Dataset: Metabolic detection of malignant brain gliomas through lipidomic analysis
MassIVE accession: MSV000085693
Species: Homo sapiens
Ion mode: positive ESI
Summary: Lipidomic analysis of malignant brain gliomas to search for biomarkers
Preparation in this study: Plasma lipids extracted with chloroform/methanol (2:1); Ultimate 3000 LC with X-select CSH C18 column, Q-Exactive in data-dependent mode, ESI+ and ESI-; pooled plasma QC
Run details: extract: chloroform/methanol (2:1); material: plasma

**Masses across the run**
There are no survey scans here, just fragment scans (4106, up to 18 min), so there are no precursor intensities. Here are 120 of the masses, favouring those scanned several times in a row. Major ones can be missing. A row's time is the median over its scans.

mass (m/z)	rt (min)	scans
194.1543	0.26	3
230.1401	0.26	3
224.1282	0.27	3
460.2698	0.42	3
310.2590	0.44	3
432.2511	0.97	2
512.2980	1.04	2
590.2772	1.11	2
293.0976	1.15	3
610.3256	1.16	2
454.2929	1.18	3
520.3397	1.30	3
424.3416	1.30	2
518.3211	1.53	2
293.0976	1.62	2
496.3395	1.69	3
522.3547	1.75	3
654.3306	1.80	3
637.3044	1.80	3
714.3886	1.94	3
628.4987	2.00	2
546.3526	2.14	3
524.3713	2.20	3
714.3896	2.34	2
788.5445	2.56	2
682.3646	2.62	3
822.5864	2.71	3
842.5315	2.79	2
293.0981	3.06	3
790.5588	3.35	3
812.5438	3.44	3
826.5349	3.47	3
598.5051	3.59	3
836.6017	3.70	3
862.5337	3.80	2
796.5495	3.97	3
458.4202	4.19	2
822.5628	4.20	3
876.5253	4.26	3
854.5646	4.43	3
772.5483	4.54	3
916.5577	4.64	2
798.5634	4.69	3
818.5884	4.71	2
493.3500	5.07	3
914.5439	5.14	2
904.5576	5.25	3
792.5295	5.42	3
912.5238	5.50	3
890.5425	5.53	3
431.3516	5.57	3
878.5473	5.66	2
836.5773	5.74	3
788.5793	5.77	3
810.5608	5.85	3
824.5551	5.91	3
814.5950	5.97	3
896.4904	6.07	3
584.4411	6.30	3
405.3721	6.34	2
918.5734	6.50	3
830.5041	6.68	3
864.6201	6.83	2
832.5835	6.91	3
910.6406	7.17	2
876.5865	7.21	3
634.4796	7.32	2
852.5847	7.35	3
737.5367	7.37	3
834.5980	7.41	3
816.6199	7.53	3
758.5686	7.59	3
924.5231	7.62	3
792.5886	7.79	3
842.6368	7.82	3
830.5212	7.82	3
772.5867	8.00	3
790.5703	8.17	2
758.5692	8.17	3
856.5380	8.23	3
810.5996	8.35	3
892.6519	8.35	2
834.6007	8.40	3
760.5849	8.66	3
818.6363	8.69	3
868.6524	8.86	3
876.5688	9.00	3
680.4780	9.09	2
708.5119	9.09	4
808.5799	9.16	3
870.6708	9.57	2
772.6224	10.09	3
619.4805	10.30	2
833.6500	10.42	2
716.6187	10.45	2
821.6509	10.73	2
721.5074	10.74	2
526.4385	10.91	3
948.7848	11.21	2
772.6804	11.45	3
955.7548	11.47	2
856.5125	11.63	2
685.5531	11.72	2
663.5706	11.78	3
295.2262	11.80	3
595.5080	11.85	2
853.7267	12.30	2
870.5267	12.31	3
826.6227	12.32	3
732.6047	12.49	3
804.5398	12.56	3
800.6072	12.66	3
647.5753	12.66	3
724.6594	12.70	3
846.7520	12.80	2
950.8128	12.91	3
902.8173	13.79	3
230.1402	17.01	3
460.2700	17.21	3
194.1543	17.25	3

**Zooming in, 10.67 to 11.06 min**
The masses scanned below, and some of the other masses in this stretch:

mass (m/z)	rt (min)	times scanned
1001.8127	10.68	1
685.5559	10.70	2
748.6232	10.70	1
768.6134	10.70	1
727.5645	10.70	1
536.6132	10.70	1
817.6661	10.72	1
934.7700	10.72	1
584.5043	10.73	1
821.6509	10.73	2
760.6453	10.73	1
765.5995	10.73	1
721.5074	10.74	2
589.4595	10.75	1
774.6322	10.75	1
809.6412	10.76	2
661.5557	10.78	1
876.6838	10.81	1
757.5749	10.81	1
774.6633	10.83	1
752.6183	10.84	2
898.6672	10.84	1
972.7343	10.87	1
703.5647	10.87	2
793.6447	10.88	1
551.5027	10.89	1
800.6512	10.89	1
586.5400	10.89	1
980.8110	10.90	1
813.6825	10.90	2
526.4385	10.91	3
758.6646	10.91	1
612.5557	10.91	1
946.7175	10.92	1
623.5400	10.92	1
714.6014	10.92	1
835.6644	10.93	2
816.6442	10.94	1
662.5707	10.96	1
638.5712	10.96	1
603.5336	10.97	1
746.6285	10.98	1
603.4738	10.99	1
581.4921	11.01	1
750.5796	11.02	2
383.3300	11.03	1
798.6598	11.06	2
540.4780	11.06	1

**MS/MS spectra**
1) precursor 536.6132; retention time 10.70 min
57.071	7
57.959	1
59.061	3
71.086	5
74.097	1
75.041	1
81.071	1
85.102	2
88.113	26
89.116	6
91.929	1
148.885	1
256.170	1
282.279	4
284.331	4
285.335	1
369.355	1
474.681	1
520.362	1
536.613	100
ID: Composition C37H78N+; not identified further.
Peak formulas, by exact mass: 57.071 = C4H9+; 71.086 = C5H11+; 85.102 = C6H13+; 88.113 = C5H14N+; 284.331 = C19H42N+; 536.613 = C37H78N+ (precursor)

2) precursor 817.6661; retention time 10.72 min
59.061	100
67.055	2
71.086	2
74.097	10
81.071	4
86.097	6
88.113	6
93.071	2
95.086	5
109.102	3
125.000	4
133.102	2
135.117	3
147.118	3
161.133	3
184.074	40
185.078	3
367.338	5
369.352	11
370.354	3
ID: Low-mass fragments fit 95.086 C7H11+, 88.113 C5H14N+, 86.097 C5H12N+, 74.097 C4H12N+, 59.061 C2H7N2+.

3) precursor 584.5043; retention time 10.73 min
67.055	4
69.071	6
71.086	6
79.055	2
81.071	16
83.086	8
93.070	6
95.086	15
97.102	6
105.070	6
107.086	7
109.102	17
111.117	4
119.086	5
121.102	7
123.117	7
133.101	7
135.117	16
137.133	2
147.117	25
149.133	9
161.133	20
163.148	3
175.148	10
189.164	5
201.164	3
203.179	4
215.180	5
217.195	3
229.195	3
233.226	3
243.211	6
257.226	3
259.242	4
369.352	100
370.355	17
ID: Tentative composition C38H66NO3+.
Chance of each structure for C38H62O3 [M+NH4]+: 10% CC(C)=CCCC(C)=CCOC(=O)OC1CCC2(C)C(=CCC3C2CCC2(C)C(C(C)CCCC(C)C)CCC32)C1; 90% other
Peak formulas, by exact mass: 67.055 = C5H7+; 69.071 = C5H9+; 71.086 = C5H11+; 81.071 = C6H9+; 83.086 = C6H11+; 93.070 = C7H9+; 95.086 = C7H11+; 97.102 = C7H13+; 105.070 = C8H9+; 107.086 = C8H11+; 109.102 = C8H13+; 119.086 = C9H11+; 121.102 = C9H13+; 123.117 = C9H15+; 133.101 = C10H13+; 135.117 = C10H15+; 147.117 = C11H15+; 149.133 = C11H17+; 161.133 = C12H17+; 175.148 = C13H19+; 189.164 = C14H21+; 215.180 = C16H23+; 243.211 = C18H27+; 369.352 = C27H45+

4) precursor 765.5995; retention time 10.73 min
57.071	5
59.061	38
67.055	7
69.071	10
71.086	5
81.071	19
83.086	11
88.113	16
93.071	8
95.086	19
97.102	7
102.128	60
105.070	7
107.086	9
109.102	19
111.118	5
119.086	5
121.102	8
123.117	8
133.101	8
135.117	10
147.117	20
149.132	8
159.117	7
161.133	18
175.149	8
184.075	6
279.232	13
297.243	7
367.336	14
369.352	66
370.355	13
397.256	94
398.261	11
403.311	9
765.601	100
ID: Low-mass fragments fit 161.133 C12H17+, 159.117 C12H15+, 147.117 C11H15+, 135.117 C10H15+, 133.101 C10H13+, 123.117 C9H15+, 121.102 C9H13+, 119.086 C9H11+, 111.118 C8H15+, 109.102 C8H13+, 107.086 C8H11+, 105.070 C8H9+, 102.128 C6H16N+, 97.102 C7H13+, 95.086 C7H11+, 93.071 C7H9+, 88.113 C5H14N+, 83.086 C6H11+, 81.071 C6H9+, 71.086 C5H11+, 69.071 C5H9+, 67.055 C5H7+, 59.061 C2H7N2+, 57.071 C4H9+.

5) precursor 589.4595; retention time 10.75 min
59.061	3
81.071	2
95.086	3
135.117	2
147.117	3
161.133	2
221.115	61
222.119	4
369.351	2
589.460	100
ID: A weak lead: CE 11:2;O, C38H62O3, [M+Na]+.
Peak formulas, by exact mass: 95.086 = C7H11+; 147.117 = C11H15+; 221.115 = C11H18NaO3+; 589.460 = C38H62NaO3+ (precursor)

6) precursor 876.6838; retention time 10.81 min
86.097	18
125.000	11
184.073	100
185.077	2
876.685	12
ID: [M+H]+ of PC O-44:6, C52H94NO7P (rule-based lipid annotation).
Peak formulas, by exact mass: 86.097 = C5H12N+; 125.000 = C2H6O4P+; 876.685 = C52H95NO7P+ (precursor)

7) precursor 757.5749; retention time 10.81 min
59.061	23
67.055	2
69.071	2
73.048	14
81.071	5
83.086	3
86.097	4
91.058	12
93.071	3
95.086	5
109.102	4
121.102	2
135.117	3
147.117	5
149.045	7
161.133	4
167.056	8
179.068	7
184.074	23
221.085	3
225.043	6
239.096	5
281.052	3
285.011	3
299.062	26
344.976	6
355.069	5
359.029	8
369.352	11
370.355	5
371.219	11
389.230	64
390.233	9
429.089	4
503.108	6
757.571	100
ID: Low-mass fragments fit 161.133 C12H17+, 147.117 C11H15+, 109.102 C8H13+, 95.086 C7H11+, 93.071 C7H9+, 86.097 C5H12N+, 81.071 C6H9+, 59.061 C2H7N2+.

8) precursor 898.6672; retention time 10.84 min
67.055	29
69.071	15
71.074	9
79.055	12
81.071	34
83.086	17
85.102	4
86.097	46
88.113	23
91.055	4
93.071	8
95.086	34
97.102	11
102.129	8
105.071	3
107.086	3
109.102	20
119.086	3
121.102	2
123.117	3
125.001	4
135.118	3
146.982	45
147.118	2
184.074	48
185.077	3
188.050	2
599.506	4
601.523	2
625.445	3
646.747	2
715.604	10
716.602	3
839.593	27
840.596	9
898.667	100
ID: Comes out with scan 6, and together they fit one molecule, C52H94NO7P, as [M+H]+ there and [M+Na]+ here. The ion is then C52H94NNaO7P+.
Peak formulas, by exact mass: 67.055 = C5H7+; 69.071 = C5H9+; 79.055 = C6H7+; 81.071 = C6H9+; 83.086 = C6H11+; 85.102 = C6H13+; 86.097 = C5H12N+; 88.113 = C5H14N+; 91.055 = C7H7+; 93.071 = C7H9+; 95.086 = C7H11+; 97.102 = C7H13+; 102.129 = C6H16N+; 105.071 = C8H9+; 107.086 = C8H11+; 109.102 = C8H13+; 119.086 = C9H11+; 121.102 = C9H13+; 123.117 = C9H15+; 135.118 = C10H15+; 146.982 = C2H5NaO4P+; 147.118 = C11H15+; 601.523 = C39H69O4+; 839.593 = C49H85NaO7P+; 898.667 = C52H94NNaO7P+ (precursor)

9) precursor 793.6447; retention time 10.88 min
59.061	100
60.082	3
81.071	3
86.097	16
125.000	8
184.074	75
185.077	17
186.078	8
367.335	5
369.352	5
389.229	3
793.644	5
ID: Low-mass fragments fit 86.097 C5H12N+, 59.061 C2H7N2+.

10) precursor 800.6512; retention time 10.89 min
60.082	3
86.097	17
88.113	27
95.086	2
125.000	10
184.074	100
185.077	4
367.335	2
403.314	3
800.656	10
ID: ether phosphatidylcholine; PC O-38:2; C46H90NO7P; [M+H]+.
Peak formulas, by exact mass: 86.097 = C5H12N+; 88.113 = C5H14N+; 125.000 = C2H6O4P+; 800.656 = C46H91NO7P+ (precursor)

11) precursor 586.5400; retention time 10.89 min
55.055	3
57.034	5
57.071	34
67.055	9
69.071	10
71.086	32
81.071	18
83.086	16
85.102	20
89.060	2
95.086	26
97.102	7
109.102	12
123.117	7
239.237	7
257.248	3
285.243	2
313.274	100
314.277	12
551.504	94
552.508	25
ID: The fragments point to diacylglycerol: DG 16:0_16:0, C35H68O5, [M+NH4]+. The spectrum gives chain length, not branching or attachment site.
Peak formulas, by exact mass: 57.034 = C3H5O+; 57.071 = C4H9+; 67.055 = C5H7+; 69.071 = C5H9+; 71.086 = C5H11+; 81.071 = C6H9+; 83.086 = C6H11+; 85.102 = C6H13+; 95.086 = C7H11+; 97.102 = C7H13+; 109.102 = C8H13+; 123.117 = C9H15+; 239.237 = C16H31O+; 313.274 = C19H37O3+; 551.504 = C35H67O4+

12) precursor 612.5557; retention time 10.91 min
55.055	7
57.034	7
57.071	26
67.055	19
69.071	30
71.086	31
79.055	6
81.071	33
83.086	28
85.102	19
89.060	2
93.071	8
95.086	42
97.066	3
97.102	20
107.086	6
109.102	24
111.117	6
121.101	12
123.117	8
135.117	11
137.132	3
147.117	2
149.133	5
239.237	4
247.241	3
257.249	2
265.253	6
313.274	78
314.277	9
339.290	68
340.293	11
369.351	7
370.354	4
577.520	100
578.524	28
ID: Level 3: DG 16:0_18:1 | C37H70O5 | [M+NH4]+.
Peak formulas, by exact mass: 55.055 = C4H7+; 57.034 = C3H5O+; 57.071 = C4H9+; 67.055 = C5H7+; 69.071 = C5H9+; 71.086 = C5H11+; 79.055 = C6H7+; 81.071 = C6H9+; 83.086 = C6H11+; 85.102 = C6H13+; 93.071 = C7H9+; 95.086 = C7H11+; 97.102 = C7H13+; 107.086 = C8H11+; 109.102 = C8H13+; 111.117 = C8H15+; 121.101 = C9H13+; 123.117 = C9H15+; 135.117 = C10H15+; 149.133 = C11H17+; 239.237 = C16H31O+; 265.253 = C18H33O+; 313.274 = C19H37O3+; 339.290 = C21H39O3+; 577.520 = C37H69O4+

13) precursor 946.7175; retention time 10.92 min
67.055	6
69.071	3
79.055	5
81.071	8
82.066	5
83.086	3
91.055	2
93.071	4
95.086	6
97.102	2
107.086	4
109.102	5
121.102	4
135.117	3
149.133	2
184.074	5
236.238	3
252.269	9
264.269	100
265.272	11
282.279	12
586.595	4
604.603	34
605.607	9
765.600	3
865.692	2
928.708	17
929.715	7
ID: C52H100NO13+; most likely C52H99NO13 as [M+H]+. No structure assigned. Likely class: Sphingolipids.
Peak formulas, by exact mass: 67.055 = C5H7+; 79.055 = C6H7+; 81.071 = C6H9+; 82.066 = C5H8N+; 93.071 = C7H9+; 95.086 = C7H11+; 109.102 = C8H13+; 252.269 = C17H34N+; 264.269 = C18H34N+; 282.279 = C18H36NO+; 604.603 = C40H78NO2+; 928.708 = C52H98NO12+

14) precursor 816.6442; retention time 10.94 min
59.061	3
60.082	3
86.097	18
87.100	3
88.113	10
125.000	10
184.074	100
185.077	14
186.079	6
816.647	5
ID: [M+H]+ of PC 38:1, C46H90NO8P (rule-based lipid annotation). Only the total of carbons and double bonds is known.
Peak formulas, by exact mass: 86.097 = C5H12N+; 88.113 = C5H14N+; 125.000 = C2H6O4P+; 816.647 = C46H91NO8P+ (precursor)

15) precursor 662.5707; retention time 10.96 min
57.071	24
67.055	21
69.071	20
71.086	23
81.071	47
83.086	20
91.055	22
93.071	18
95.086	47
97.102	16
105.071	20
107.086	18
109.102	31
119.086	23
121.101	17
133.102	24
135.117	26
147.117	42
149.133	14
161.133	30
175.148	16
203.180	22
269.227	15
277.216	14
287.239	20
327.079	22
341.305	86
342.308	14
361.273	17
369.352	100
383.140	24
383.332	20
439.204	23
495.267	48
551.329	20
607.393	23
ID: Tentative composition C41H76NO5+.
Peak formulas, by exact mass: 57.071 = C4H9+; 67.055 = C5H7+; 69.071 = C5H9+; 71.086 = C5H11+; 81.071 = C6H9+; 83.086 = C6H11+; 91.055 = C7H7+; 93.071 = C7H9+; 95.086 = C7H11+; 97.102 = C7H13+; 105.071 = C8H9+; 107.086 = C8H11+; 109.102 = C8H13+; 119.086 = C9H11+; 121.101 = C9H13+; 133.102 = C10H13+; 135.117 = C10H15+; 147.117 = C11H15+; 149.133 = C11H17+; 161.133 = C12H17+; 175.148 = C13H19+; 203.180 = C15H23+; 269.227 = C20H29+; 277.216 = C18H29O2+; 287.239 = C20H31O+; 341.305 = C21H41O3+; 361.273 = C23H37O3+; 369.352 = C27H45+

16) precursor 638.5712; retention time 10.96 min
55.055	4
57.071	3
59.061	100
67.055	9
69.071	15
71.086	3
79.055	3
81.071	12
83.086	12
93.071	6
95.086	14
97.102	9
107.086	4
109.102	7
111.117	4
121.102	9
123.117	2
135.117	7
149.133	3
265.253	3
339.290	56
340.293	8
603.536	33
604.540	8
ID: DG 18:1_18:1, C39H72O5, [M+NH4]+; diacylglycerol by its class-specific fragments.
Peak formulas, by exact mass: 67.055 = C5H7+; 69.071 = C5H9+; 81.071 = C6H9+; 83.086 = C6H11+; 93.071 = C7H9+; 95.086 = C7H11+; 97.102 = C7H13+; 109.102 = C8H13+; 111.117 = C8H15+; 121.102 = C9H13+; 135.117 = C10H15+; 339.290 = C21H39O3+; 603.536 = C39H71O4+

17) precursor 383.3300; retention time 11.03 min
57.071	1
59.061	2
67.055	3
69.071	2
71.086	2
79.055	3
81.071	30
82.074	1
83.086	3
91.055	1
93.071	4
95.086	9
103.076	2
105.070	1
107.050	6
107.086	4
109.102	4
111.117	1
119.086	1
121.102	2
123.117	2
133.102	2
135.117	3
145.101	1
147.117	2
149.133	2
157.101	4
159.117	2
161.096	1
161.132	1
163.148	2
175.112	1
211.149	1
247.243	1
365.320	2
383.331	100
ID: Composition C27H43O+; not identified further.
Peak formulas, by exact mass: 57.071 = C4H9+; 67.055 = C5H7+; 69.071 = C5H9+; 71.086 = C5H11+; 79.055 = C6H7+; 81.071 = C6H9+; 83.086 = C6H11+; 93.071 = C7H9+; 95.086 = C7H11+; 105.070 = C8H9+; 107.050 = C7H7O+; 107.086 = C8H11+; 109.102 = C8H13+; 111.117 = C8H15+; 119.086 = C9H11+; 121.102 = C9H13+; 123.117 = C9H15+; 133.102 = C10H13+; 135.117 = C10H15+; 145.101 = C11H13+; 147.117 = C11H15+; 149.133 = C11H17+; 157.101 = C12H13+; 159.117 = C12H15+; 161.132 = C12H17+; 163.148 = C12H19+; 175.112 = C12H15O+; 247.243 = C18H31+; 365.320 = C27H41+; 383.331 = C27H43O+ (precursor)

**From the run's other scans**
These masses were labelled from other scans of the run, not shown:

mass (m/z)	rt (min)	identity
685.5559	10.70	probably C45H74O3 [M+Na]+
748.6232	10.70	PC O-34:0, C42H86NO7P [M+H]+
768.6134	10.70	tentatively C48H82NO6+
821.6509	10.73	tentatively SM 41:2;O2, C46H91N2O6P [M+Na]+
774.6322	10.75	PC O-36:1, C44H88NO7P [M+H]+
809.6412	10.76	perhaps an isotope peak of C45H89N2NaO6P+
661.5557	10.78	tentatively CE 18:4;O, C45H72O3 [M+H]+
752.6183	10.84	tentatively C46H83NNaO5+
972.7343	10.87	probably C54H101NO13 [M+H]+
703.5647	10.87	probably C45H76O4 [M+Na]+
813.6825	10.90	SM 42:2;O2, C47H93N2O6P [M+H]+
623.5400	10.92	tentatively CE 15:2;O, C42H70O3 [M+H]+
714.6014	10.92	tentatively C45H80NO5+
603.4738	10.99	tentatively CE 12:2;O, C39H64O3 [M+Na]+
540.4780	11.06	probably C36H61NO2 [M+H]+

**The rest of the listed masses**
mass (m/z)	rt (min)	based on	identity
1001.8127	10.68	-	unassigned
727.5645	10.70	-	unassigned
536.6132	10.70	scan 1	C37H78N+
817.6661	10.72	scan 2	unassigned
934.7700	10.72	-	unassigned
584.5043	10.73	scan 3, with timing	probably [M+NH4]+ of the molecule that gives 589.4595 (tentatively CE 11:2;O)
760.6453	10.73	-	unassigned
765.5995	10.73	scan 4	unassigned
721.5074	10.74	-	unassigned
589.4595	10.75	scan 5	tentatively CE 11:2;O, C38H62O3 [M+Na]+
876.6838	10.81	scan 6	PC O-44:6, C52H94NO7P [M+H]+
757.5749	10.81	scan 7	unassigned
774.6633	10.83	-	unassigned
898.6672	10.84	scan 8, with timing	probably [M+Na]+ of the molecule that gives 876.6838 (PC O-44:6)
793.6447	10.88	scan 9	unassigned
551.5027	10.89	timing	probably [M+H-H2O]+ of the molecule that gives 586.5400 (DG 16:0_16:0)
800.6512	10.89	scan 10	PC O-38:2, C46H90NO7P [M+H]+
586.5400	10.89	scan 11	DG 16:0_16:0, C35H68O5 [M+NH4]+
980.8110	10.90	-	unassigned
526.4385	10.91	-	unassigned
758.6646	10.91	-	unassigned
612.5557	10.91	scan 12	DG 16:0_18:1, C37H70O5 [M+NH4]+
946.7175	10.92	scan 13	probably C52H99NO13 [M+H]+
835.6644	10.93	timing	probably [M+Na]+ of the molecule that gives 813.6825 (SM 42:2;O2)
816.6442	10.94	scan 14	PC 38:1, C46H90NO8P [M+H]+
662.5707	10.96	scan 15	tentatively C41H76NO5+
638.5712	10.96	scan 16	DG 18:1_18:1, C39H72O5 [M+NH4]+
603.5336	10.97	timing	probably [M+H-H2O]+ of the molecule that gives 638.5712 (DG 18:1_18:1)
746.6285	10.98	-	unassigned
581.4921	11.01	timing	probably [M+H]+ of the molecule that gives 603.4738 (tentatively CE 12:2;O)
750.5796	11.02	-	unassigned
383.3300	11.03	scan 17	C27H43O+
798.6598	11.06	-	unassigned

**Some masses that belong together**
- At 10.75 min, 2 masses probably come from one molecule, tentatively CE 11:2;O (C38H62O3): 589.4595 [M+Na]+ and 584.5043 [M+NH4]+.
- At 10.81 min, 2 masses probably come from one molecule, PC O-44:6 (C52H94NO7P): 876.6838 [M+H]+ and 898.6672 [M+Na]+.
- At 10.89 min, 2 masses probably come from one molecule, DG 16:0_16:0 (C35H68O5): 586.5400 [M+NH4]+ and 551.5027 [M+H-H2O]+.
- At 10.90 min, 2 masses probably come from one molecule, SM 42:2;O2 (C47H93N2O6P): 813.6825 [M+H]+ and 835.6644 [M+Na]+.
- At 10.96 min, 2 masses probably come from one molecule, DG 18:1_18:1 (C39H72O5): 638.5712 [M+NH4]+ and 603.5336 [M+H-H2O]+.
- At 10.99 min, 2 masses probably come from one molecule, tentatively CE 12:2;O (C39H64O3): 603.4738 [M+Na]+ and 581.4921 [M+H]+.